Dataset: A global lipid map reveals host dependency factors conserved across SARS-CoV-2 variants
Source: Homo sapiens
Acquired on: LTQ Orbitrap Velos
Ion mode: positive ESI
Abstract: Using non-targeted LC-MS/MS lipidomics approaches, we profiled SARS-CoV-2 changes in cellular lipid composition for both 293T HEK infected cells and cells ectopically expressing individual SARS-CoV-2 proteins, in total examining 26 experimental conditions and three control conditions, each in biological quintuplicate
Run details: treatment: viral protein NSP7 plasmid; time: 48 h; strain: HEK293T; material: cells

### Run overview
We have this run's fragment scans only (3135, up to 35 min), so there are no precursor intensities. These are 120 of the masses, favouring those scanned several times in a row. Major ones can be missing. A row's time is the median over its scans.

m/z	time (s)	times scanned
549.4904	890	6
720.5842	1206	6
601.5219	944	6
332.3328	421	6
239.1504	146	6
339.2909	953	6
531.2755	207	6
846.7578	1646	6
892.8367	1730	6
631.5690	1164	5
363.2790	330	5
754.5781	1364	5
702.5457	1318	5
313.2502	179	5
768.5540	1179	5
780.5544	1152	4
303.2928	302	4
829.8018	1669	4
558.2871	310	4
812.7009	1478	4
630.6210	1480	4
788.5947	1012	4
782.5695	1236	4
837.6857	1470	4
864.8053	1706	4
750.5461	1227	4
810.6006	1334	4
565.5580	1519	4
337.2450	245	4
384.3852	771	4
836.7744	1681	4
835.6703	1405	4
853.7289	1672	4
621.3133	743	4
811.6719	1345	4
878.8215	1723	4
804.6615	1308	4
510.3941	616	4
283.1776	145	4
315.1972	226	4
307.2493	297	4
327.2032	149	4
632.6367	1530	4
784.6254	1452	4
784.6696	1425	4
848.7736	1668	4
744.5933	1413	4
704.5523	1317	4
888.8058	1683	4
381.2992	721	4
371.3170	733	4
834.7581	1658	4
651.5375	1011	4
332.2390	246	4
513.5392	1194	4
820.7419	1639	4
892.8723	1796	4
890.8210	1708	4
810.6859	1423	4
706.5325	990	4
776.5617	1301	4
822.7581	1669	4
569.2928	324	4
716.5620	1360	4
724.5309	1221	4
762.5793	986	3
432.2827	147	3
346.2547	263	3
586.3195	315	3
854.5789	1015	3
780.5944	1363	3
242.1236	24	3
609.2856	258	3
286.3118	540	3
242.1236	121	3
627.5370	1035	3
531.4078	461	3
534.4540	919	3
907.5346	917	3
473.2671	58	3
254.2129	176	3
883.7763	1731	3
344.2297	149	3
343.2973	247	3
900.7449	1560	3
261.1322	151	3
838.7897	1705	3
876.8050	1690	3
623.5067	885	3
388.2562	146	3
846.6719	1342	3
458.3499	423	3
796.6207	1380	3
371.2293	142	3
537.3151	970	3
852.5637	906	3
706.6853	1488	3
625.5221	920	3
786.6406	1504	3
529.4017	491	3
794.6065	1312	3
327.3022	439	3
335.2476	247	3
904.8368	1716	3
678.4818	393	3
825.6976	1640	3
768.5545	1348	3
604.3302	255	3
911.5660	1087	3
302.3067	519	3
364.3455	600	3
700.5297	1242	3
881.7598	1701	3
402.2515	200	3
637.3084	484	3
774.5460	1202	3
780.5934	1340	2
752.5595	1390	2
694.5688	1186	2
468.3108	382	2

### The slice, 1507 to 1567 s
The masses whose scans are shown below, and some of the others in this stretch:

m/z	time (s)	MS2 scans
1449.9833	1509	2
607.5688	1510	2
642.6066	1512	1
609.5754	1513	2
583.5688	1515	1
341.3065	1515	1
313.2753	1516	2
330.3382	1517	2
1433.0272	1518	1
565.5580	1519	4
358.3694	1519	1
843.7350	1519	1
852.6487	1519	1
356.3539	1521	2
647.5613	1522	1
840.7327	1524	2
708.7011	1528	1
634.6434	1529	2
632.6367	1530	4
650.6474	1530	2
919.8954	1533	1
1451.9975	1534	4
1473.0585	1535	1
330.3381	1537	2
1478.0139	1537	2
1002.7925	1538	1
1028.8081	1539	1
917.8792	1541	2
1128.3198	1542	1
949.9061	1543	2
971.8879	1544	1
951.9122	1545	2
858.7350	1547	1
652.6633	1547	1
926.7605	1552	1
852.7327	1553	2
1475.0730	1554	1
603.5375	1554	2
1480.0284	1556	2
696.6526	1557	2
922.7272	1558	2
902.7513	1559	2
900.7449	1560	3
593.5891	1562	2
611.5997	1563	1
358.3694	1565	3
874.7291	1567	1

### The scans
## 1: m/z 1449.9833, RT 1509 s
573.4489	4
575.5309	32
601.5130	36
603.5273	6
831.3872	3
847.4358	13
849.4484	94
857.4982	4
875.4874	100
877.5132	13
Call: Ion formula probably C79H144NaO17P2+. Another ion of the same compound would help confirm this. Much of the strong signal is not assigned to this ion.

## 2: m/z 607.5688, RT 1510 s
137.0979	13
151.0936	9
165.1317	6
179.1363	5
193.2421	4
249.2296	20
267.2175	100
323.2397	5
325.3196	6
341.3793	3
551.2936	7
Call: Ion formula C39H75O4+; adduct and structure open. A better scan would help confirm this. Much of the strong signal is not assigned to this ion.

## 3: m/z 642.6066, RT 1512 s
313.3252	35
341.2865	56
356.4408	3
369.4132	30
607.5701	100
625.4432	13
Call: Likely formula C39H76O5 ([M+NH4]+, ion C39H80NO5+). Class: Glycerolipids.
Assigned peaks:
341.2865 C24H37O+
607.5701 C39H75O4+ (loss of H2O + NH3)

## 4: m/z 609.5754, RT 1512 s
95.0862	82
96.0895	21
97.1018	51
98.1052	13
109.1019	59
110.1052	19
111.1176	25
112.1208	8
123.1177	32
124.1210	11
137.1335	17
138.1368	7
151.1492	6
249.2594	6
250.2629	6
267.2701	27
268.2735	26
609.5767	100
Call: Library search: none. Formula candidates: C41H73N2O+, score 0.12. Low-mass fragments fit 151.1492 C11H19+, 137.1335 C10H17+, 123.1177 C9H15+, 111.1176 C8H15+, 109.1019 C8H13+, 97.1018 C7H13+, 95.0862 C7H11+.

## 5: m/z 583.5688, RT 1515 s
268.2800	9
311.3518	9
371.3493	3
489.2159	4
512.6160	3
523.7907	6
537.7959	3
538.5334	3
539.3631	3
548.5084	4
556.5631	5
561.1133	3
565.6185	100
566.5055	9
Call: Ion formula C37H75O4+; adduct and structure open. A better scan would help confirm this. Much of the strong signal is not assigned to this ion.

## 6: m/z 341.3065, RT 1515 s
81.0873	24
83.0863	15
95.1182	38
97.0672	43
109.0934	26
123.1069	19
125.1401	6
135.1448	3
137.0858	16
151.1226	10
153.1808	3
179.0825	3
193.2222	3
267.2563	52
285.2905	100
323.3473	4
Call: Ion formula probably C21H41O3+. A better scan would help confirm this. Much of the strong signal is not assigned to this ion.

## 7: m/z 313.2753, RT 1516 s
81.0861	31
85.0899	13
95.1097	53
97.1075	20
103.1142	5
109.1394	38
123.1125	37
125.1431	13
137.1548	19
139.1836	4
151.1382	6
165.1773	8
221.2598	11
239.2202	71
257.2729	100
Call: Ion formula probably C19H37O3+. A better scan would help confirm this. Much of the strong signal is not assigned to this ion.

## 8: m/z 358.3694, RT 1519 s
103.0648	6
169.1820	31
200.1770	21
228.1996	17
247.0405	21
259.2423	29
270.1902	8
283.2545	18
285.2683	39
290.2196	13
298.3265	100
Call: Ion formula probably C22H48NO2+. Much of the strong signal is not assigned to this ion.

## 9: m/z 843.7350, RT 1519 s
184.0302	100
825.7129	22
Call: Likely the lipid SM 44:1;O2 (C49H99N2O6P, [M+H]+). A better scan would help confirm this.
Assigned peaks:
184.0302 C8H9O3P+•

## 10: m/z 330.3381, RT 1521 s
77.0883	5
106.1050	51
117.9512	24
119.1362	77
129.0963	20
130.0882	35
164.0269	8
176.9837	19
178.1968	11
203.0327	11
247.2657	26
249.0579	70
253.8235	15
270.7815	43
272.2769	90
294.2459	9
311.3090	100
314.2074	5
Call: Ion formula probably C20H44NO2+. Much of the strong signal is not assigned to this ion.

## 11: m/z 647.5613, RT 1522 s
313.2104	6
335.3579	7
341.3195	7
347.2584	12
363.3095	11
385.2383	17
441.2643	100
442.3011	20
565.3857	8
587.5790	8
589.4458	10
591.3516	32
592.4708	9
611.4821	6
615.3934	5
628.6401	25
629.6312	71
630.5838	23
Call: Ion formula probably C39H76NaO5+. Another ion of the same compound would help confirm this.

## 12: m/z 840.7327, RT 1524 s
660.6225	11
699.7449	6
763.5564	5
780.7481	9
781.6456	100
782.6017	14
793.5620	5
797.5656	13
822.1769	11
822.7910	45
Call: Ion formula probably C50H98NO8+.

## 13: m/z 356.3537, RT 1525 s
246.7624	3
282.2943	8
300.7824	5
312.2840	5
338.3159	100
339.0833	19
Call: Ion formula C22H46NO2+; adduct and structure open.

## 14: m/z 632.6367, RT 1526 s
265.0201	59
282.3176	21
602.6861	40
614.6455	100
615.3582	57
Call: Ion formula C42H82NO2+; adduct and structure open. A better scan would help confirm this. Much of the strong signal is not assigned to this ion.

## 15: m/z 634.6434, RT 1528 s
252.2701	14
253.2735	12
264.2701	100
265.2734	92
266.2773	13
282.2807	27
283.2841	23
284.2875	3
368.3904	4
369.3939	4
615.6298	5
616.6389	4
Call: Likely inorganic or metal-containing ion. A better scan would help confirm this.

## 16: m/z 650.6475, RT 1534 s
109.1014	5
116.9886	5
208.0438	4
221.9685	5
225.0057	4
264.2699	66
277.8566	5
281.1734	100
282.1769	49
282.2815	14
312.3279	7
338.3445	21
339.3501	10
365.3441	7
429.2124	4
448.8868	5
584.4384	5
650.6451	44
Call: Lipid: Cer 18:1;O2/24:0 (C42H83NO3, [M+H]+). Double-bond positions are not determined.
Assigned peaks:
109.1014 C8H13+
264.2699 C18H34N+
282.2815 C18H36NO+
312.3279 C20H42NO+
338.3445 C22H44NO+
365.3441 C24H45O2+
650.6451 precursor

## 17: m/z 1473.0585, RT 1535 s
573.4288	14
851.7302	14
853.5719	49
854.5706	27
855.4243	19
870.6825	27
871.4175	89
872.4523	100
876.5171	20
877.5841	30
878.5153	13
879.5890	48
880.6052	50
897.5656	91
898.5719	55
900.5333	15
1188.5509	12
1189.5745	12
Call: Ion formula probably C81H152NO17P2+. A better scan would help confirm this. Much of the strong signal is not assigned to this ion.

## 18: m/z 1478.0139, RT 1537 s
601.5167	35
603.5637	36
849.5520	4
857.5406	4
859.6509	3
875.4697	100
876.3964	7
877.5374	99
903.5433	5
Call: Ion formula probably C81H148NaO17P2+. A better scan would help confirm this. Much of the strong signal is not assigned to this ion.

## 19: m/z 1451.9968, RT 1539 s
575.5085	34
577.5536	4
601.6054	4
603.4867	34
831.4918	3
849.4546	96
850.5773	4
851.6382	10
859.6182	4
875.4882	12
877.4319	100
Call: Ion formula probably C79H146NaO17P2+. A better scan would help confirm this. Much of the strong signal is not assigned to this ion.

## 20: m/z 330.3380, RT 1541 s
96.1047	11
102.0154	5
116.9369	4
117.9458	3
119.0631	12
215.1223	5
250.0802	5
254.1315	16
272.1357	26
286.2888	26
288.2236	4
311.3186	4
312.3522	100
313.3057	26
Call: Ion formula C20H44NO2+; adduct and structure open. Much of the strong signal is not assigned to this ion.

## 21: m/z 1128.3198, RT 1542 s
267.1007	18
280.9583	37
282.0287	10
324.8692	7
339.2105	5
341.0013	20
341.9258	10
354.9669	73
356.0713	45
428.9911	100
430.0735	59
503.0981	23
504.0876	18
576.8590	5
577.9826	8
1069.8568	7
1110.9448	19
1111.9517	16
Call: Likely siloxane background ion. A better scan would help confirm this.

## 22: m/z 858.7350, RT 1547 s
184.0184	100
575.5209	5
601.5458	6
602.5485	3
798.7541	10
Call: Ion formula probably C50H101NO7P+. A better scan would help confirm this. Much of the strong signal is not assigned to this ion.

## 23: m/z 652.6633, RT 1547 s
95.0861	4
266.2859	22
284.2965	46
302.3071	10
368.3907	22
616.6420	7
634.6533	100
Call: C42H85NO3, seen as [M+H]+: Cer 42:0;O2. Sum composition; the individual chains are not resolved.
Assigned peaks:
95.0861 C7H11+
266.2859 C18H36N+
284.2965 C18H38NO+
302.3071 C18H40NO2+
368.3907 C24H50NO+
616.6420 C42H82NO+ (loss of 2 H2O)
634.6533 C42H84NO2+ (loss of H2O)

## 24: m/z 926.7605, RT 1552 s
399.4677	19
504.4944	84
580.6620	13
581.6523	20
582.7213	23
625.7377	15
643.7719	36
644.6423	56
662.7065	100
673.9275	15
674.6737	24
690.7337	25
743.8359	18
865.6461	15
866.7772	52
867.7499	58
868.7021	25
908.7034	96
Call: Ion formula probably C54H105NO8P+. Another ion of the same compound would help confirm this.

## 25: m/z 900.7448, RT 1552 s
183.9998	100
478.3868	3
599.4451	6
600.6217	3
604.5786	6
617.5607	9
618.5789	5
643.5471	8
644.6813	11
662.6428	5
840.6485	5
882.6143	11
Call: Ion formula probably C52H103NO8P+. A better scan would help confirm this.

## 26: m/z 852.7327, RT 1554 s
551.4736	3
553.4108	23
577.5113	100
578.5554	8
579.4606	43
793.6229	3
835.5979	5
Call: Ion formula C51H98NO8+; adduct and structure open. Class: Glycerolipids. A better scan would help confirm this.
Assigned peaks:
553.4108 C32H57O7+
577.5113 C36H67NO4+•
578.5554 C37H72NO3+

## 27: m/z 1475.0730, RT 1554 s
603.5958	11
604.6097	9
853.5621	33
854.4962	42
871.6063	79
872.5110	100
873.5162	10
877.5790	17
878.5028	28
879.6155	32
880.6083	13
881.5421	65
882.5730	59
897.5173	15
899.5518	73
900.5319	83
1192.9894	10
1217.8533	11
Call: Ion formula probably C81H154NO17P2+. Much of the strong signal is not assigned to this ion.

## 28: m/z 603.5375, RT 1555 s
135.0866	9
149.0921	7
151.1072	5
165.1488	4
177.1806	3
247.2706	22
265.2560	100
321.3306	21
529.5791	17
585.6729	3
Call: Ion formula probably C39H71O4+. Much of the strong signal is not assigned to this ion.

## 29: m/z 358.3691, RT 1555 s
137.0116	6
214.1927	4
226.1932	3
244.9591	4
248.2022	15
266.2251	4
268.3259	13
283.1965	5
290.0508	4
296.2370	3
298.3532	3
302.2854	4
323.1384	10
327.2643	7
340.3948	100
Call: Ion formula probably C22H48NO2+.

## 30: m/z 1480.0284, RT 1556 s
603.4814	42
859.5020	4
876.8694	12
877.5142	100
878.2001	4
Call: Ion formula probably C81H150NaO17P2+. A better scan would help confirm this. Much of the strong signal is not assigned to this ion.

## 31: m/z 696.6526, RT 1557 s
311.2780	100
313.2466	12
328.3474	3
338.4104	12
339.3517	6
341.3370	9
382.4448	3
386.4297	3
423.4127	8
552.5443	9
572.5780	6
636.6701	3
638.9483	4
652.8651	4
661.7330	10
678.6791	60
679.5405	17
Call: Ion formula probably C43H86NO5+. Much of the strong signal is not assigned to this ion.

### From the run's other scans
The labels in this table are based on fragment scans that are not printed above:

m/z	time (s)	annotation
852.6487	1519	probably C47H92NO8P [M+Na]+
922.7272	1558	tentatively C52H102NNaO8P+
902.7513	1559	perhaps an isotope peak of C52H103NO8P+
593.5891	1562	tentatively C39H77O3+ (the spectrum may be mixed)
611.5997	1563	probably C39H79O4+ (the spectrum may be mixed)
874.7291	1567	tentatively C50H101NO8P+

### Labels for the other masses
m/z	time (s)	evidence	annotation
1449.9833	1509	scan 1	tentatively C79H144NaO17P2+ (the spectrum may be mixed)
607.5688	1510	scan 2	probably C39H75O4+ (the spectrum may be mixed)
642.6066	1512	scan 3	probably C39H76O5 [M+NH4]+
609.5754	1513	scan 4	unassigned
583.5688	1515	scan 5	probably C37H75O4+ (the spectrum may be mixed)
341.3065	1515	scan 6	tentatively C21H41O3+ (the spectrum may be mixed)
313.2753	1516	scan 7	tentatively C19H37O3+ (the spectrum may be mixed)
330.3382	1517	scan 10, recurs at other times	tentatively C20H44NO2+ (the spectrum may be mixed) (perhaps background, or a peak's tail)
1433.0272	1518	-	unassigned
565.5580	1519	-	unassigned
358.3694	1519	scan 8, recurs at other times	tentatively C22H48NO2+ (the spectrum may be mixed) (perhaps background, or a peak's tail)
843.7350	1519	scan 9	likely SM 44:1;O2, C49H99N2O6P [M+H]+
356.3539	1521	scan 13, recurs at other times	probably C22H46NO2+ (perhaps background, or a peak's tail)
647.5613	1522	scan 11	tentatively C39H76NaO5+
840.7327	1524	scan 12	tentatively C50H98NO8+
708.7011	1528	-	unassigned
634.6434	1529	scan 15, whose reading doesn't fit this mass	unassigned
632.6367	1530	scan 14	probably C42H82NO2+ (the spectrum may be mixed)
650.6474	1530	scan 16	Cer 18:1;O2/24:0, C42H83NO3 [M+H]+
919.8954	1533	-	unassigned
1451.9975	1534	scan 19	tentatively C79H146NaO17P2+ (the spectrum may be mixed)
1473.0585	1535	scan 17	tentatively C81H152NO17P2+ (the spectrum may be mixed)
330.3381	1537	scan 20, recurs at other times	probably C20H44NO2+ (the spectrum may be mixed) (perhaps background, or a peak's tail)
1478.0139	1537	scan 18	tentatively C81H148NaO17P2+ (the spectrum may be mixed)
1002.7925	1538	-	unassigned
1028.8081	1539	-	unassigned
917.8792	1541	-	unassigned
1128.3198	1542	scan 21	probably a siloxane background ion
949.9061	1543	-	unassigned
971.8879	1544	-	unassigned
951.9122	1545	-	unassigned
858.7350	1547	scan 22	tentatively C50H101NO7P+ (the spectrum may be mixed)
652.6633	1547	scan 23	putatively Cer 42:0;O2, C42H85NO3 [M+H]+
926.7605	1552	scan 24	tentatively C54H105NO8P+
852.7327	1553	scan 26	probably C51H98NO8+
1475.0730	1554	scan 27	tentatively C81H154NO17P2+ (the spectrum may be mixed)
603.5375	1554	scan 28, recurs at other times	tentatively C39H71O4+ (the spectrum may be mixed) (perhaps background, or a peak's tail)
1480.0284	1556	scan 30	tentatively C81H150NaO17P2+ (the spectrum may be mixed)
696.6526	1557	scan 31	tentatively C43H86NO5+ (the spectrum may be mixed)
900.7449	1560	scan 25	tentatively C52H103NO8P+
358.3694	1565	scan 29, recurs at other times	tentatively C22H48NO2+ (perhaps background, or a peak's tail)